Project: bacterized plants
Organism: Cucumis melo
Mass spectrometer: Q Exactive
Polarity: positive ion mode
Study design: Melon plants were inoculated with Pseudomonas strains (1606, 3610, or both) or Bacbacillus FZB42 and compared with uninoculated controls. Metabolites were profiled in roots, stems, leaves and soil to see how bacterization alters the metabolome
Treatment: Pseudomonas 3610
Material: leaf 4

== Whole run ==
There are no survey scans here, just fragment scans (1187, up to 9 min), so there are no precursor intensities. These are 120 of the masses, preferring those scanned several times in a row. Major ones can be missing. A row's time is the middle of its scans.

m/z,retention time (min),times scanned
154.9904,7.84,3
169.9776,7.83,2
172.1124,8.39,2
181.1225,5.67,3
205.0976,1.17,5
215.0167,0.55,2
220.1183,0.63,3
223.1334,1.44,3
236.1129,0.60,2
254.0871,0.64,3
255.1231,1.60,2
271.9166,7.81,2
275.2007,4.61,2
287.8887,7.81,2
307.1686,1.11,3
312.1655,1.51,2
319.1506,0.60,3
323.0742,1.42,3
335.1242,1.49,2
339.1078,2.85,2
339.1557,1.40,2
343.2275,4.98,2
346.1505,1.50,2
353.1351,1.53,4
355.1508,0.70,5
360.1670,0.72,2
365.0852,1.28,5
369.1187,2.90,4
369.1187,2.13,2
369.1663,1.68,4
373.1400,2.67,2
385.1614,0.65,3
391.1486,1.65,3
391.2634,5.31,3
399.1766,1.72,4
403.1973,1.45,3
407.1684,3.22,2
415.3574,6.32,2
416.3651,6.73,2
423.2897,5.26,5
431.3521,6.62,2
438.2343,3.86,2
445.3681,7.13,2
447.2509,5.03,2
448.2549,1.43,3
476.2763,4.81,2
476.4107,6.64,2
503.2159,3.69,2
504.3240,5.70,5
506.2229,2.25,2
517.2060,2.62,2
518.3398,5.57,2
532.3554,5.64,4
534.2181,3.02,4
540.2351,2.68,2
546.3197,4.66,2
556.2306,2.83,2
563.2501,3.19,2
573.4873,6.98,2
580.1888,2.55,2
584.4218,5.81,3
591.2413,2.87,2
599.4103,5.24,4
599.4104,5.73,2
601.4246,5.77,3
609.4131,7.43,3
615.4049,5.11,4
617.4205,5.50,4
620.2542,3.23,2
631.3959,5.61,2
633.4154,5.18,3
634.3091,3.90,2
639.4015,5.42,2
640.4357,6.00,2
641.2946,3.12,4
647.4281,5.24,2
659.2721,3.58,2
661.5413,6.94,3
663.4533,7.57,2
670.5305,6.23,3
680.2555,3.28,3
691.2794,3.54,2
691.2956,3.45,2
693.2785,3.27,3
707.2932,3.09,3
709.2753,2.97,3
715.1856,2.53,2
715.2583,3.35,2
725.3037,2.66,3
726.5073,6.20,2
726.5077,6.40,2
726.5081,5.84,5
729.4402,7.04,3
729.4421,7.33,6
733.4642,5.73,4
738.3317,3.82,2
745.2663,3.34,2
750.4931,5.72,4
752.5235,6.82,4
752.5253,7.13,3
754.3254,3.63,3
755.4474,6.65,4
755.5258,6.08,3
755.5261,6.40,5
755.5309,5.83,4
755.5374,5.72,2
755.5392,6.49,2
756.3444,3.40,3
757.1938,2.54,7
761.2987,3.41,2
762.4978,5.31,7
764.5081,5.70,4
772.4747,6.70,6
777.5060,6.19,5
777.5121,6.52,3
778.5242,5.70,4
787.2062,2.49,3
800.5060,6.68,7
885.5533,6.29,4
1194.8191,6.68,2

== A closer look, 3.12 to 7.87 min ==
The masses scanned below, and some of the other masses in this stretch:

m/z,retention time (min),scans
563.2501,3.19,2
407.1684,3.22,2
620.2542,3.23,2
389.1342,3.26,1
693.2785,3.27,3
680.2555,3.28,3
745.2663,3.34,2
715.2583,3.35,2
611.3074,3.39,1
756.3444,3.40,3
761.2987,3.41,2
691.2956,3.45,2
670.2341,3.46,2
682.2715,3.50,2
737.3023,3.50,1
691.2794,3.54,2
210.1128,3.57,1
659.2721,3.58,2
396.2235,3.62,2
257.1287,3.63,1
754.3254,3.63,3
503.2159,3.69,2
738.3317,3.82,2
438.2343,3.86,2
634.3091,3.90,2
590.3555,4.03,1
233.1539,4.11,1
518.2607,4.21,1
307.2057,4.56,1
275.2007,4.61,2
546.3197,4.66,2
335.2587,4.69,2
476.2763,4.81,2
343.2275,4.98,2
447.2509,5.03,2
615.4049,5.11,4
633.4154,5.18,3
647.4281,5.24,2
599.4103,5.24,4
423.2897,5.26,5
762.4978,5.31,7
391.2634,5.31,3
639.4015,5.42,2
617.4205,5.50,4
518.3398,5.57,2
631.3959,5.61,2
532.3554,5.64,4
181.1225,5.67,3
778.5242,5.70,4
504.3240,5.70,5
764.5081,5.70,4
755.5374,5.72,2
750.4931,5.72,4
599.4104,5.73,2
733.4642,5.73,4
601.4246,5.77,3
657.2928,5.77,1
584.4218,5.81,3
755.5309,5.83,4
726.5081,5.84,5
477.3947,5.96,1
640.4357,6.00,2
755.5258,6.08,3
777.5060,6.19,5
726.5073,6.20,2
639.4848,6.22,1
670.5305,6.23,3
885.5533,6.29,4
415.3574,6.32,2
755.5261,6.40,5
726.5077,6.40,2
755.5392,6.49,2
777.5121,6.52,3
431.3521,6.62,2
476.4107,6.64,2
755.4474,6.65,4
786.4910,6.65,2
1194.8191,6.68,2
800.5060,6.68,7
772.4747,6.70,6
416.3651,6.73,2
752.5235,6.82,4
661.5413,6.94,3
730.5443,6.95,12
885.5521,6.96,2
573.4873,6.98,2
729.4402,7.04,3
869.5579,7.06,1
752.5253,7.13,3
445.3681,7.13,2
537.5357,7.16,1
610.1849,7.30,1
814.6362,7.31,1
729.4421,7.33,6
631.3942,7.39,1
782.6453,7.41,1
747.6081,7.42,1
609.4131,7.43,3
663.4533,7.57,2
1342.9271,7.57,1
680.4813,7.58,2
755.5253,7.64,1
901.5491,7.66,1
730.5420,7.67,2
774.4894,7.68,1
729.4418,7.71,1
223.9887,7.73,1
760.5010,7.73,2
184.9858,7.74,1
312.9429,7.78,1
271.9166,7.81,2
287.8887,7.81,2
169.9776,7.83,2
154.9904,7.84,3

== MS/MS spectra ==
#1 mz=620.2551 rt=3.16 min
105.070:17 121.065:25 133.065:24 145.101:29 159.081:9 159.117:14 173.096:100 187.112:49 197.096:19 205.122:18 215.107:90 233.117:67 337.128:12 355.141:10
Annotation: Likely formula C27H38O15 ([M+NH4]+, ion C27H42NO15+).
Peak formulas, by exact mass:
337.128 = C17H21O7+
233.117 = C14H17O3+
215.107 = C14H15O2+
205.122 = C13H17O2+
197.096 = C14H13O+
187.112 = C13H15O+
173.096 = C12H13O+
159.117 = C12H15+
159.081 = C11H11O+
145.101 = C11H13+
133.065 = C9H9O+
121.065 = C8H9O+
105.070 = C8H9+

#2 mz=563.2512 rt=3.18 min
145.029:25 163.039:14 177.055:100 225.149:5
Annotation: Ion formula C29H39O11+; adduct and structure open.
Peak formulas, by exact mass:
225.149 = C13H21O3+
177.055 = C10H9O3+
163.039 = C9H7O3+
145.029 = C9H5O2+

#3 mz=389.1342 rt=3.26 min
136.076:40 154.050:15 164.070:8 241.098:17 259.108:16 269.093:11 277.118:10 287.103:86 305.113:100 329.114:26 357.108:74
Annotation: Likely formula C19H20N2O7 ([M+H]+, ion C19H21N2O7+).
Peak formulas, by exact mass:
357.108 = C18H17N2O6+
329.114 = C17H17N2O5+
305.113 = C15H17N2O5+
287.103 = C15H15N2O4+
277.118 = C14H17N2O4+
269.093 = C15H13N2O3+
259.108 = C14H15N2O3+
241.098 = C14H13N2O2+
164.070 = C9H10NO2+
154.050 = C7H8NO3+
136.076 = C8H10NO+

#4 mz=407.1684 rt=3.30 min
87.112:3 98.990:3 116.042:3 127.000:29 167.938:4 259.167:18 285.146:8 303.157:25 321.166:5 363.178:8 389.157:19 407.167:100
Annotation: Likely formula C19H28O8 ([M+Na]+, ion C19H28NaO8+).
Peak formulas, by exact mass:
407.167 = C19H28NaO8+ (precursor)
389.157 = C19H26NaO7+
363.178 = C18H28NaO6+
303.157 = C16H24NaO4+
285.146 = C16H22NaO3+
259.167 = C15H24NaO2+
127.000 = C3H4NaO4+

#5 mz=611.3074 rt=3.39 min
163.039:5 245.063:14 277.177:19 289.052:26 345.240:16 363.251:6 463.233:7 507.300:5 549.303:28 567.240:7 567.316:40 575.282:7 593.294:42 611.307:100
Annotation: Likely formula C29H48O12 ([M+Na]+, ion C29H48NaO12+). Class: Prenol lipids.
Peak formulas, by exact mass:
611.307 = C29H48NaO12+ (precursor)
593.294 = C29H46NaO11+
567.316 = C28H48NaO10+
567.240 = C26H40NaO12+
549.303 = C28H46NaO9+
363.251 = C20H36NaO4+
345.240 = C20H34NaO3+
289.052 = C9H14NaO9+
277.177 = C15H26NaO3+
245.063 = C8H14NaO7+
163.039 = C9H7O3+

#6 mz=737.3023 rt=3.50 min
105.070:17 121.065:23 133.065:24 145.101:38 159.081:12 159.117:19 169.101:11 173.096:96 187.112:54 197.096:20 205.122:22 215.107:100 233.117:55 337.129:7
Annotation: Formula only (level 4): C36H48O16, [M+H]+.
Peak formulas, by exact mass:
337.129 = C17H21O7+
233.117 = C14H17O3+
215.107 = C14H15O2+
205.122 = C13H17O2+
197.096 = C14H13O+
187.112 = C13H15O+
173.096 = C12H13O+
169.101 = C13H13+
159.117 = C12H15+
159.081 = C11H11O+
145.101 = C11H13+
133.065 = C9H9O+
121.065 = C8H9O+
105.070 = C8H9+

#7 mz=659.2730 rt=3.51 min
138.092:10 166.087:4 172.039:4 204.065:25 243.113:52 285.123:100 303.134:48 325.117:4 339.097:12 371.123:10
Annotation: Likely formula C35H38N4O9 ([M+H]+, ion C35H39N4O9+).
Peak formulas, by exact mass:
371.123 = C19H19N2O6+
339.097 = C18H15N2O5+
303.134 = C16H19N2O4+
285.123 = C16H17N2O3+
243.113 = C14H15N2O2+
204.065 = C11H10NO3+
172.039 = C10H6NO2+
166.087 = C9H12NO2+
138.092 = C8H12NO+
Candidates for C35H38N4O9 [M+H]+, with the chance of each:
COC(=O)C1C(=O)c2c([nH]c(Cc3[nH]c(C=O)c(C)c3CCO)c2C)C1c1[nH]c(C=C2NC(=O)C(C3CO3)=C2C)c(C)c1CCC(=O)O (in silico) 20%
not listed 80%

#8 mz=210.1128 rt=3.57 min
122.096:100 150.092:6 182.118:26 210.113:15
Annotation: Likely formula C11H15NO3 ([M+H]+, ion C11H16NO3+).
Peak formulas, by exact mass:
210.113 = C11H16NO3+ (precursor)
182.118 = C10H16NO2+
150.092 = C9H12NO+
122.096 = C8H12N+
Candidates for C11H15NO3 [M+H]+, with the chance of each:
methyl 2-(3-formyl-2,5-dimethylpyrrol-1-yl)propanoate, COC(=O)C(C)n1c(C)cc(C=O)c1C 11%
2-(5-formyl-2,4-dimethyl-1H-pyrrol-3-yl)ethyl acetate, CC(=O)OCCc1c(C)[nH]c(C=O)c1C 3%
not listed 86%

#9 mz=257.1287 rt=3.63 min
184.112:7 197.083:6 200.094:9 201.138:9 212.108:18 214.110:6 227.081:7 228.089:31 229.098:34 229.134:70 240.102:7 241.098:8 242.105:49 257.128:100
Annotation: Ion formula C15H17N2O2+; adduct and structure open.
Peak formulas, by exact mass:
257.128 = C15H17N2O2+ (precursor)
242.105 = C14H14N2O2+•
241.098 = C14H13N2O2+
240.102 = C15H14NO2+
229.134 = C14H17N2O+
229.098 = C13H13N2O2+
228.089 = C13H12N2O2+•
227.081 = C13H11N2O2+
212.108 = C14H14NO+
201.138 = C13H17N2+
200.094 = C12H12N2O+•
184.112 = C13H14N+

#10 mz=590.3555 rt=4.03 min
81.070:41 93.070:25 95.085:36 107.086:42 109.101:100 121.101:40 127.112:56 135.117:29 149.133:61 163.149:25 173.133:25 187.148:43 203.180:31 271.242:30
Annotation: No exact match. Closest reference: a known compound, C=C1C(OC2OC(CO)C(O)C(O)C2O)CC2C(C)(C)C(O)CCC2(C)C1CCC(C)=CCOC(=O)CC(=O)O ([M+NH4]+ 588.3378), shifted by +2.0157 (+H2). Ion C29H52NO11+, neutral C29H48O11. The formula is firmer than the structure.
Peak formulas, by exact mass:
271.242 = C20H31+
203.180 = C15H23+
187.148 = C14H19+
173.133 = C13H17+
163.149 = C12H19+
149.133 = C11H17+
135.117 = C10H15+
121.101 = C9H13+
109.101 = C8H13+
107.086 = C8H11+
95.085 = C7H11+
93.070 = C7H9+
81.070 = C6H9+

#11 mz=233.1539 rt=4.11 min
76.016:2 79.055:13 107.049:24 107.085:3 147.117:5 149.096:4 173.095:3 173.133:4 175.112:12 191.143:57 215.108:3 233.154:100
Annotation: Ion formula C15H21O2+; adduct and structure open.
Peak formulas, by exact mass:
233.154 = C15H21O2+ (precursor)
191.143 = C13H19O+
175.112 = C12H15O+
173.133 = C13H17+
173.095 = C12H13O+
149.096 = C10H13O+
147.117 = C11H15+
107.085 = C8H11+
107.049 = C7H7O+
79.055 = C6H7+

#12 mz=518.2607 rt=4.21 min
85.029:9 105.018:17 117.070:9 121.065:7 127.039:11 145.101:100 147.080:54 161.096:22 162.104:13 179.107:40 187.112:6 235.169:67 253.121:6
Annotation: Likely formula C24H36O11 ([M+NH4]+, ion C24H40NO11+).
Peak formulas, by exact mass:
235.169 = C15H23O2+
187.112 = C13H15O+
179.107 = C11H15O2+
162.104 = C11H14O+•
161.096 = C11H13O+
147.080 = C10H11O+
145.101 = C11H13+
127.039 = C6H7O3+
121.065 = C8H9O+
117.070 = C9H9+
105.018 = C3H5O4+
85.029 = C4H5O2+

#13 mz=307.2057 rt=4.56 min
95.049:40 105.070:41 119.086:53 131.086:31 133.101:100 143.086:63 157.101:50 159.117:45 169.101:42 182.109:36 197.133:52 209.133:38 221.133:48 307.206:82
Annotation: Tentative composition C22H27O+.
Peak formulas, by exact mass:
307.206 = C22H27O+ (precursor)
221.133 = C17H17+
209.133 = C16H17+
197.133 = C15H17+
182.109 = C14H14+•
169.101 = C13H13+
159.117 = C12H15+
157.101 = C12H13+
143.086 = C11H11+
133.101 = C10H13+
131.086 = C10H11+
119.086 = C9H11+
105.070 = C8H9+
95.049 = C6H7O+

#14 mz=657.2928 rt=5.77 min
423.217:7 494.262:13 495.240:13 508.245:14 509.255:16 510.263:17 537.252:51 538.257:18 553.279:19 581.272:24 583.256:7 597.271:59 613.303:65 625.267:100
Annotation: Likely formula C36H40N4O8 ([M+H]+, ion C36H41N4O8+).
Peak formulas, by exact mass:
625.267 = C35H37N4O7+
613.303 = C35H41N4O6+
597.271 = C34H37N4O6+
583.256 = C33H35N4O6+
510.263 = C33H36NO4+
508.245 = C28H34N3O6+
495.240 = C30H31N4O3+

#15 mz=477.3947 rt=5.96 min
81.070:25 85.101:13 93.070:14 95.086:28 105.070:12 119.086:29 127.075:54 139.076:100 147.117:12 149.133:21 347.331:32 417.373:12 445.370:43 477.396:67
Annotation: Ion formula C30H53O4+; adduct and structure open.
Peak formulas, by exact mass:
477.396 = C30H53O4+ (precursor)
417.373 = C28H49O2+
347.331 = C24H43O+
149.133 = C11H17+
147.117 = C11H15+
139.076 = C8H11O2+
127.075 = C7H11O2+
119.086 = C9H11+
105.070 = C8H9+
95.086 = C7H11+
93.070 = C7H9+
85.101 = C6H13+
81.070 = C6H9+

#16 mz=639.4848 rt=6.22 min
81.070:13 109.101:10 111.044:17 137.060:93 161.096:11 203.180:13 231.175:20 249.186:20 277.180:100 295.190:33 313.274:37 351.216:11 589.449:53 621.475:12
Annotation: Ion formula C37H67O8+; adduct and structure open. Another ion of the same compound would help confirm this.
Peak formulas, by exact mass:
621.475 = C37H65O7+
589.449 = C36H61O6+
351.216 = C20H31O5+
313.274 = C19H37O3+
295.190 = C17H27O4+
277.180 = C17H25O3+
249.186 = C16H25O2+
231.175 = C16H23O+
203.180 = C15H23+
161.096 = C11H13O+
137.060 = C8H9O2+
111.044 = C6H7O2+
109.101 = C8H13+
81.070 = C6H9+

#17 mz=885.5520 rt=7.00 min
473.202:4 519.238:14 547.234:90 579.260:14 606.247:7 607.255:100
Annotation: Tentatively Pheophytin-b, C=Cc1c(C)c2cc3nc(c4c5[nH]c(cc6nc(cc1[nH]2)C(C=O)=C6CC)c(C)c5C(=O)C4C(=O)OC)C(CCC(=O)OCC=C(C)CCCC(C)CCCC(C)CCCC(C)C)C3C or a related isomer (C55H72N4O6, [M+H]+). Class: Tetrapyrroles and derivatives.
Peak formulas, by exact mass:
607.255 = C35H35N4O6+
579.260 = C34H35N4O5+
547.234 = C33H31N4O4+
519.238 = C32H31N4O3+
473.202 = C35H25N2+

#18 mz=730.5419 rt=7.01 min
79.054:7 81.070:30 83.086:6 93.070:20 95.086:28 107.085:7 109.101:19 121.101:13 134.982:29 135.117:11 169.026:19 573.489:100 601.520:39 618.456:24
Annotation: Tentative composition C40H77NO8P+.
Peak formulas, by exact mass:
601.520 = C39H69O4+
573.489 = C37H65O4+
169.026 = C4H10O5P+
135.117 = C10H15+
121.101 = C9H13+
109.101 = C8H13+
107.085 = C8H11+
95.086 = C7H11+
93.070 = C7H9+
83.086 = C6H11+
81.070 = C6H9+
79.054 = C6H7+

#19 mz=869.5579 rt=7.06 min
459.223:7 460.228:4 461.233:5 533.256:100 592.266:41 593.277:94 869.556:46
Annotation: Tentative composition C55H73N4O5+.
Peak formulas, by exact mass:
869.556 = C55H73N4O5+ (precursor)
593.277 = C35H37N4O5+
592.266 = C35H36N4O5+•
533.256 = C33H33N4O3+
460.228 = C32H30NO2+
Candidates for C55H72N4O5 [M+H]+, with the chance of each:
C=Cc1c(C)c2cc3nc(c4c5[nH]c(cc6nc(cc1[nH]2)C(C)=C6CC)c(C)c5C(=O)C4C(=O)OC)C(CCC(=O)OCC=C(C)CCC=C(C)CCCC(C)CCCC(C)C)C3C (in silico) 13%
not listed 87%

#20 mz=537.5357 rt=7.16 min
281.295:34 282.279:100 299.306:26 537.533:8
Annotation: Likely N-[2-(hexadecanoylamino)ethyl]hexadecanamide, CCCCCCCCCCCCCCCC(=O)NCCNC(=O)CCCCCCCCCCCCCCC or a close isomer (C34H68N2O2, [M+H]+). Class: Fatty Acyls.
Peak formulas, by exact mass:
537.533 = C34H69N2O2+ (precursor)
299.306 = C18H39N2O+
282.279 = C18H36NO+
281.295 = C18H37N2+

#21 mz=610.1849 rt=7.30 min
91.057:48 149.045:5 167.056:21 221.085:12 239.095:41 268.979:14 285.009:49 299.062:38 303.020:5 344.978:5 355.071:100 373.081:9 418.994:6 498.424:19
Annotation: Reads as siloxane background ion.

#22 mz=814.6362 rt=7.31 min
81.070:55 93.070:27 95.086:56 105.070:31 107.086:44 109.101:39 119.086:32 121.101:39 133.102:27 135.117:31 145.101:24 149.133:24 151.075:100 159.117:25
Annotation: Small ions: 159.117 C12H15+, 149.133 C11H17+, 145.101 C11H13+, 135.117 C10H15+, 133.102 C10H13+, 121.101 C9H13+, 119.086 C9H11+, 109.101 C8H13+, 107.086 C8H11+, 105.070 C8H9+, 95.086 C7H11+, 93.070 C7H9+, 81.070 C6H9+. No formula scored well. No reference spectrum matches.

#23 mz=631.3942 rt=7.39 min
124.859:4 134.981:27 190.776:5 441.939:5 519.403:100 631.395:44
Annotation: Likely formula C31H61O9P ([M+Na]+, ion C31H61NaO9P+). Another ion of the same compound would help confirm this.
Peak formulas, by exact mass:
631.395 = C31H61NaO9P+ (precursor)
519.403 = C30H56NaO5+
134.981 = CH5NaO4P+

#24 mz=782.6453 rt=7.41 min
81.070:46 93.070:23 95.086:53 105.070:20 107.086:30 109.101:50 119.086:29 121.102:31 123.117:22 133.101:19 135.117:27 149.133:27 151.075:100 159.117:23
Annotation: Tentative composition C53H84NO3+.
Peak formulas, by exact mass:
159.117 = C12H15+
151.075 = C9H11O2+
149.133 = C11H17+
135.117 = C10H15+
133.101 = C10H13+
123.117 = C9H15+
121.102 = C9H13+
119.086 = C9H11+
109.101 = C8H13+
107.086 = C8H11+
105.070 = C8H9+
95.086 = C7H11+
93.070 = C7H9+
81.070 = C6H9+
Candidates for C53H80O3 [M+NH4]+, with the chance of each:
CC(C)=CCCC(C)=CCCC(C)=CCCC(C)=CCCC(C)=CCCC(C)=CCCC(C)=CCCC(C)=CC(O)CC(C)=CCC1=CC(=O)C(C)=C(C)C1=O 14%
not listed 86%

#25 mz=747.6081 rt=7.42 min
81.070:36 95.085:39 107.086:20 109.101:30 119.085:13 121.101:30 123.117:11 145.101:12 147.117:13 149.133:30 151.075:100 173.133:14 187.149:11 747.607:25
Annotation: Tentative formulas, best first: C53H79O2+ 0.65. Top candidate: [M+H]+ of C53H78O2. Under C53H79O2+: assigned product ions: 187.149 C14H19+, 173.133 C13H17+, 151.075 C9H11O2+, 149.133 C11H17+, 147.117 C11H15+, 145.101 C11H13+, 123.117 C9H15+, 121.101 C9H13+, 119.085 C9H11+, 109.101 C8H13+, 107.086 C8H11+, 95.085 C7H11+, 81.070 C6H9+. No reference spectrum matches.

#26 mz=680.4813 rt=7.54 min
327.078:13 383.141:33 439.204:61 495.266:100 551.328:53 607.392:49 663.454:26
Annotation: Likely Tris(2,4-di-tert-butylphenyl)phosphate, CC(C)(C)c1ccc(OP(=O)(Oc2ccc(C(C)(C)C)cc2C(C)(C)C)Oc2ccc(C(C)(C)C)cc2C(C)(C)C)c(C(C)(C)C)c1 (C42H63O4P, [M+NH4]+).
Peak formulas, by exact mass:
663.454 = C42H64O4P+
607.392 = C38H56O4P+
551.328 = C34H48O4P+
495.266 = C30H40O4P+
439.204 = C26H32O4P+
383.141 = C22H24O4P+
327.078 = C18H16O4P+
Candidates for C42H63O4P [M+NH4]+, with the chance of each:
Tris(2,4-di-tert-butylphenyl)phosphate, CC(C)(C)c1ccc(OP(=O)(Oc2ccc(C(C)(C)C)cc2C(C)(C)C)Oc2ccc(C(C)(C)C)cc2C(C)(C)C)c(C(C)(C)C)c1 84%
not listed 16%

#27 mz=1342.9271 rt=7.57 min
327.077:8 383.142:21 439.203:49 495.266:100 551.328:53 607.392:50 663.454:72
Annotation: Elutes with scan 26, and the two masses fit one molecule, C42H63O4P, as [M+NH4]+ there and [2M+NH4]+ here. The ion is then C84H130NO8P2+.

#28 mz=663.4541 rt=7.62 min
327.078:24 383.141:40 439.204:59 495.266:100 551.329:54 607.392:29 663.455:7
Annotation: Elutes with scan 26, and the two masses fit one molecule, C42H63O4P, as [M+NH4]+ there and [M+H]+ here. [M+H]+, C42H63O4P, CC(C)(C)c1ccc(OP(=O)(Oc2ccc(C(C)(C)C)cc2C(C)(C)C)Oc2ccc(C(C)(C)C)cc2C(C)(C)C)c(C(C)(C)C)c1, Tris(2,4-di-tert-butylphenyl)phosphate [level 2].
Peak formulas, by exact mass:
663.455 = C42H64O4P+ (precursor)
607.392 = C38H56O4P+
551.329 = C34H48O4P+
495.266 = C30H40O4P+
439.204 = C26H32O4P+
383.141 = C22H24O4P+

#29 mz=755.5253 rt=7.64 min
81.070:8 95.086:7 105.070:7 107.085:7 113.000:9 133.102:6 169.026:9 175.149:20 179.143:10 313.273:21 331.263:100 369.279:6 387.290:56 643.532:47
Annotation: Small ions: 133.102 C10H13+, 107.085 C8H11+, 105.070 C8H9+, 95.086 C7H11+, 81.070 C6H9+. Tentative formulas, best first: C42H76O9P+ 0.14. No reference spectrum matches.

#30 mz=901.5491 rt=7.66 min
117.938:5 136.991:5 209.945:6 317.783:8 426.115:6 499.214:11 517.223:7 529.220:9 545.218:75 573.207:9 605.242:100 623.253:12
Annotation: Likely formula C55H72N4O7 ([M+H]+, ion C55H73N4O7+).
Peak formulas, by exact mass:
623.253 = C35H35N4O7+
545.218 = C33H29N4O4+
499.214 = C32H27N4O2+

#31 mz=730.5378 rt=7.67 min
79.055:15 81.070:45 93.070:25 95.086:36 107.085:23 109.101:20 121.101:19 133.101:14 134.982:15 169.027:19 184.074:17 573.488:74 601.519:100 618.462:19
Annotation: Likely formula C40H76NO8P ([M+H]+, ion C40H77NO8P+).
Peak formulas, by exact mass:
601.519 = C39H69O4+
573.488 = C37H65O4+
184.074 = C5H15NO4P+
169.027 = C4H10O5P+
133.101 = C10H13+
121.101 = C9H13+
109.101 = C8H13+
107.085 = C8H11+
95.086 = C7H11+
93.070 = C7H9+
81.070 = C6H9+
79.055 = C6H7+
Candidates for C40H73O8P [M+NH4]+, with the chance of each:
CCC=CCC=CCC=CCCCCCCCC(=O)OC(COC(=O)CCCCCCCCCCCCCCCCC)COP(=O)(O)OC 19%
not listed 81%

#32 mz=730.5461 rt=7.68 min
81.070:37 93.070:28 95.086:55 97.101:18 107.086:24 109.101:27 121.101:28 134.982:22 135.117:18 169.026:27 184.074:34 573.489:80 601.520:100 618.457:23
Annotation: Small ions: 135.117 C10H15+, 121.101 C9H13+, 109.101 C8H13+, 107.086 C8H11+, 97.101 C7H13+, 95.086 C7H11+, 93.070 C7H9+, 81.070 C6H9+. No formula scored well. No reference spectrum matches.

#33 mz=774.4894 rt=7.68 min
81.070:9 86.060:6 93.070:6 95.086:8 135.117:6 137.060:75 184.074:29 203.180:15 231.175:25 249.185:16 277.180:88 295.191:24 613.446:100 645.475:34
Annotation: Small ions: 135.117 C10H15+, 95.086 C7H11+, 93.070 C7H9+, 86.060 C4H8NO+, 81.070 C6H9+. No formula scored well. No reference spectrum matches.

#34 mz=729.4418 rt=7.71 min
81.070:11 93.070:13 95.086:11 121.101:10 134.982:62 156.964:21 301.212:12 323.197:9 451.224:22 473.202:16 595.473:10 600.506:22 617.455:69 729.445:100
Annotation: Small ions: 121.101 C9H13+, 95.086 C7H11+, 93.070 C7H9+, 81.070 C6H9+. No formula scored well. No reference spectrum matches.

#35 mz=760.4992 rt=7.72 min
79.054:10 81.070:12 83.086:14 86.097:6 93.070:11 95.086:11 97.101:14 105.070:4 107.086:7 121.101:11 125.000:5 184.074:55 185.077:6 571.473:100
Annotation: Small ions: 121.101 C9H13+, 107.086 C8H11+, 97.101 C7H13+, 95.086 C7H11+, 93.070 C7H9+, 86.097 C5H12N+, 83.086 C6H11+, 81.070 C6H9+, 79.054 C6H7+. No formula scored well. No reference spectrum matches.

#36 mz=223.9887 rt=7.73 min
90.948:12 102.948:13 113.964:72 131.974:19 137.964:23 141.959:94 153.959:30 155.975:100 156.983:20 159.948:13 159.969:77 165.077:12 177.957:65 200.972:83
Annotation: Reads as inorganic or metal-containing ion.

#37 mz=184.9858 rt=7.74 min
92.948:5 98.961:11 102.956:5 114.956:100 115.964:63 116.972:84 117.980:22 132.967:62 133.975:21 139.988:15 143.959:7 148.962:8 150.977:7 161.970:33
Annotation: Reads as inorganic or metal-containing ion.

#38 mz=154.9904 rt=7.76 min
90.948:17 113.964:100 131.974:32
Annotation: Reads as inorganic or metal-containing ion.

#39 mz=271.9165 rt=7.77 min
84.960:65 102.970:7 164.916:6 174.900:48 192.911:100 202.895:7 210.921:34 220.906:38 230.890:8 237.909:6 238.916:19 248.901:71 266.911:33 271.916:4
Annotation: Reads as inorganic or metal-containing ion.

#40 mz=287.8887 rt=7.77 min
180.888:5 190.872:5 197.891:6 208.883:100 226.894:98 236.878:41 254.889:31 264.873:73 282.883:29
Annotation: Reads as inorganic or metal-containing ion.

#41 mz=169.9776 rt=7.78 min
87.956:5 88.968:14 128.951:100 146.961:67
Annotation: Reads as inorganic or metal-containing ion.

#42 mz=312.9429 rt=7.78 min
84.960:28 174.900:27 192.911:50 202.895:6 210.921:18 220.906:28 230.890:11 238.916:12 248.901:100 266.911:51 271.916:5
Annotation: Reads as inorganic or metal-containing ion.

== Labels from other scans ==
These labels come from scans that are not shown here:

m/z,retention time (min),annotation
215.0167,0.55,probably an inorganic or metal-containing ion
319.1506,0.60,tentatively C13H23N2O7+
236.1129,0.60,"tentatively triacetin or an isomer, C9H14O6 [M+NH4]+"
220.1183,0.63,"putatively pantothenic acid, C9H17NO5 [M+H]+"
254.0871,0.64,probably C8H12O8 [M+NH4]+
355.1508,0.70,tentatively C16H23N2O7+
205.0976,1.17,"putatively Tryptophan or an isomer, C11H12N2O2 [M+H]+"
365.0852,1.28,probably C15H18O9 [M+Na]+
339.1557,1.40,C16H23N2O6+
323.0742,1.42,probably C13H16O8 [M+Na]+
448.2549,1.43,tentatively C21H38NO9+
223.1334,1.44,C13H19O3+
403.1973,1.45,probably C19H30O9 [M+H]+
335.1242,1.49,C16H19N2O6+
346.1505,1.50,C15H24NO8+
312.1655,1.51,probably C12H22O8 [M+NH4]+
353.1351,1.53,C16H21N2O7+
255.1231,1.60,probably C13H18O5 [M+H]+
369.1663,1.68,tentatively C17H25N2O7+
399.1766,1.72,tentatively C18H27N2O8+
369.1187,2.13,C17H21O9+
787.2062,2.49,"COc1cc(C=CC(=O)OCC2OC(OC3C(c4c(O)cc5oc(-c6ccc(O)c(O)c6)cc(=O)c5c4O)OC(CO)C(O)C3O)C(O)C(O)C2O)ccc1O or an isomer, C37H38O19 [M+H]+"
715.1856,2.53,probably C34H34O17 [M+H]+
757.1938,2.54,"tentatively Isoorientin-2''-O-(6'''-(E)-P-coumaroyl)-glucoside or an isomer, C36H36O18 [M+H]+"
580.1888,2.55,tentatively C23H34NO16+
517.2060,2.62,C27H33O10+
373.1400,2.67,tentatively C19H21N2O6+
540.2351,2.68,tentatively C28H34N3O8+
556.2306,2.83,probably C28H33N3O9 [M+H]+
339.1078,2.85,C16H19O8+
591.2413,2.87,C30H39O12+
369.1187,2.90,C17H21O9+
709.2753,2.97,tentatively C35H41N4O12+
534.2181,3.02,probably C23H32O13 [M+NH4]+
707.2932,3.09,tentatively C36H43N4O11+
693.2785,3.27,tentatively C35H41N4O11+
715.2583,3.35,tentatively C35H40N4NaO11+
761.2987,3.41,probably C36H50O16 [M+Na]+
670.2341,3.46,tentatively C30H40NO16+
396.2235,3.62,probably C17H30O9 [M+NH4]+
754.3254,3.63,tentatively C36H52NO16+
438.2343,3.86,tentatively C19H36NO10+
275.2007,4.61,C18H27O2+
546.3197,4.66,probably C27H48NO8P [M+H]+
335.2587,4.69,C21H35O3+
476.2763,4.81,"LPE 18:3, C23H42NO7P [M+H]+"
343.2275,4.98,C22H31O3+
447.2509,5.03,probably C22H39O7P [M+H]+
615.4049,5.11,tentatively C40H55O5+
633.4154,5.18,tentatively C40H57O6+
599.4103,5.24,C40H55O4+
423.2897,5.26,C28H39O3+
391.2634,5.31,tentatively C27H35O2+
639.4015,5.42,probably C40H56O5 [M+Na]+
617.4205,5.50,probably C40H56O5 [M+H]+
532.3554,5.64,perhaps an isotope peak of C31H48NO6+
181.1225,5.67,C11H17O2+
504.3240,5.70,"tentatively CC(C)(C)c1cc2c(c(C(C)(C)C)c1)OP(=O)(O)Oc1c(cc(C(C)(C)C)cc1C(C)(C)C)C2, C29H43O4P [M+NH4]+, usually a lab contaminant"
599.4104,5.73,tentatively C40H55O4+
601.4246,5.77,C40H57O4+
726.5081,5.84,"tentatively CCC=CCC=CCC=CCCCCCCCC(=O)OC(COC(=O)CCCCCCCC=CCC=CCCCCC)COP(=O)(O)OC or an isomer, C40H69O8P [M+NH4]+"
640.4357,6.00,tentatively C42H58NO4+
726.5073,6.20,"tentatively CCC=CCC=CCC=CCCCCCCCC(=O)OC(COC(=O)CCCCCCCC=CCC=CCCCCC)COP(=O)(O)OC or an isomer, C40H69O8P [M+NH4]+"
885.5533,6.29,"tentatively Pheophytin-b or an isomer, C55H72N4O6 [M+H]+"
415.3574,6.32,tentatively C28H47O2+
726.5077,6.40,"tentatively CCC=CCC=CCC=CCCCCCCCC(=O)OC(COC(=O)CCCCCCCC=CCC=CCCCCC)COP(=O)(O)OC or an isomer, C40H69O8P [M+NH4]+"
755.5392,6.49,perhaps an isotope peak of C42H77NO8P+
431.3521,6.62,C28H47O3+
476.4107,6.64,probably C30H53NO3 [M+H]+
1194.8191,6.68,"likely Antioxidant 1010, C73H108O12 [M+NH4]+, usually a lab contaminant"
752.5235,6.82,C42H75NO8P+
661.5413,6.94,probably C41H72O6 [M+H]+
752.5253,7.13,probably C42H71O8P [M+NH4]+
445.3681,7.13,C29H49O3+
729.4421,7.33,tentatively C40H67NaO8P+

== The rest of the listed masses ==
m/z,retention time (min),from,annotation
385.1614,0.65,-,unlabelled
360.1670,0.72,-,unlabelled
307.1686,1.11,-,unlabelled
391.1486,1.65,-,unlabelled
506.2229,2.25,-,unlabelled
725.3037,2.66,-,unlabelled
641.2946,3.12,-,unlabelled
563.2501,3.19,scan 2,C29H39O11+
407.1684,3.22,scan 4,probably C19H28O8 [M+Na]+
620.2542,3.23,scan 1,probably C27H38O15 [M+NH4]+
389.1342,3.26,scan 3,probably C19H20N2O7 [M+H]+
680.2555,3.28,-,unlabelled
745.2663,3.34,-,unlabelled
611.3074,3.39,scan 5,probably C29H48O12 [M+Na]+
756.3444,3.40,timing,probably [M+NH4]+ of the molecule that gives 761.2987 (C36H50O16)
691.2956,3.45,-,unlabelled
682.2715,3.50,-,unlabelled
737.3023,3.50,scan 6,probably C36H48O16 [M+H]+
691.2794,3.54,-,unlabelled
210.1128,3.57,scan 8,probably C11H15NO3 [M+H]+
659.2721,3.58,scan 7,probably C35H38N4O9 [M+H]+
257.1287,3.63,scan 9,C15H17N2O2+
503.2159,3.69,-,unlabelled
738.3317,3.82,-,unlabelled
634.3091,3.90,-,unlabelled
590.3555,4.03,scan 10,probably C29H48O11 [M+NH4]+
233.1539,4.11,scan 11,C15H21O2+
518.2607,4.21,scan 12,probably C24H36O11 [M+NH4]+
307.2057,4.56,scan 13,tentatively C22H27O+
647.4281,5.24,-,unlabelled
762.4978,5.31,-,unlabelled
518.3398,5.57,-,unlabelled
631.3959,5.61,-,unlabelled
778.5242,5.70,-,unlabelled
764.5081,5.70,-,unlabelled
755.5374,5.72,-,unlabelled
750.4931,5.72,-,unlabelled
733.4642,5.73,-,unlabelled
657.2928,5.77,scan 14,probably C36H40N4O8 [M+H]+
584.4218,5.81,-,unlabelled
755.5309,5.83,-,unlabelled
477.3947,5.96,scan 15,C30H53O4+
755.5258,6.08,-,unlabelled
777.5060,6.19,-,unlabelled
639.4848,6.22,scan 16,probably C37H67O8+
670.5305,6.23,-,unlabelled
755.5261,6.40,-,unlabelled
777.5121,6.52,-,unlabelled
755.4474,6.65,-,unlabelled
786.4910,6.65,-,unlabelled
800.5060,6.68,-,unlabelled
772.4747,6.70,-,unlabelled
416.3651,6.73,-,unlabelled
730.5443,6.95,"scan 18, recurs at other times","tentatively C40H77NO8P+ (perhaps background, or a peak's tail)"
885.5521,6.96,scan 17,"tentatively Pheophytin-b or an isomer, C55H72N4O6 [M+H]+"
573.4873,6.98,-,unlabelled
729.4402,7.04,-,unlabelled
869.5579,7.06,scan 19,tentatively C55H73N4O5+
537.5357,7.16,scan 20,"likely N-[2-(hexadecanoylamino)ethyl]hexadecanamide or an isomer, C34H68N2O2 [M+H]+, usually a lab contaminant"
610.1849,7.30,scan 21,probably a siloxane background ion
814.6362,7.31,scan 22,unlabelled
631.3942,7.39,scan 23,probably C31H61O9P [M+Na]+
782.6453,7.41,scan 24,tentatively C53H84NO3+
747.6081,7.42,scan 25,unlabelled
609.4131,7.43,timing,probably [M+H]+ of the molecule that gives 631.3942 (C31H61O9P)
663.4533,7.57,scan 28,"putatively Tris(2,4-di-tert-butylphenyl)phosphate, C42H63O4P [M+H]+, usually a lab contaminant"
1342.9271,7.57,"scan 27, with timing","probably [2M+NH4]+ of the molecule that gives 663.4533 (putatively Tris(2,4-di-tert-butylphenyl)phosphate), usually a lab contaminant"
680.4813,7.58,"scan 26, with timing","probably [M+NH4]+ of the molecule that gives 663.4533 (putatively Tris(2,4-di-tert-butylphenyl)phosphate), usually a lab contaminant"
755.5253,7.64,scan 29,unlabelled
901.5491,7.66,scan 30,probably C55H72N4O7 [M+H]+
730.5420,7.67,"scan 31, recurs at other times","probably C40H76NO8P [M+H]+ (perhaps background, or a peak's tail)"
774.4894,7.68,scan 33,unlabelled
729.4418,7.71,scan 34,unlabelled
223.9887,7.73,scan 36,probably an inorganic or metal-containing ion
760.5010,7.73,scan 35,unlabelled
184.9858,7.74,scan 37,probably an inorganic or metal-containing ion
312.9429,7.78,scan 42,probably an inorganic or metal-containing ion
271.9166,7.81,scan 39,probably an inorganic or metal-containing ion
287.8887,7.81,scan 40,probably an inorganic or metal-containing ion
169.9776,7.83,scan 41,probably an inorganic or metal-containing ion
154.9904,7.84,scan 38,probably an inorganic or metal-containing ion
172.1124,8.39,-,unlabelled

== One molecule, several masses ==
- At 3.41 min, 2 masses probably come from one molecule, C36H50O16: 761.2987 [M+Na]+ and 756.3444 [M+NH4]+.
- At 7.39 min, 2 masses probably come from one molecule, C31H61O9P: 631.3942 [M+Na]+ and 609.4131 [M+H]+.
- At 7.57 min, 3 masses probably come from one molecule, putatively Tris(2,4-di-tert-butylphenyl)phosphate (C42H63O4P), usually a lab contaminant: 663.4533 [M+H]+, 680.4813 [M+NH4]+ and 1342.9271 [2M+NH4]+.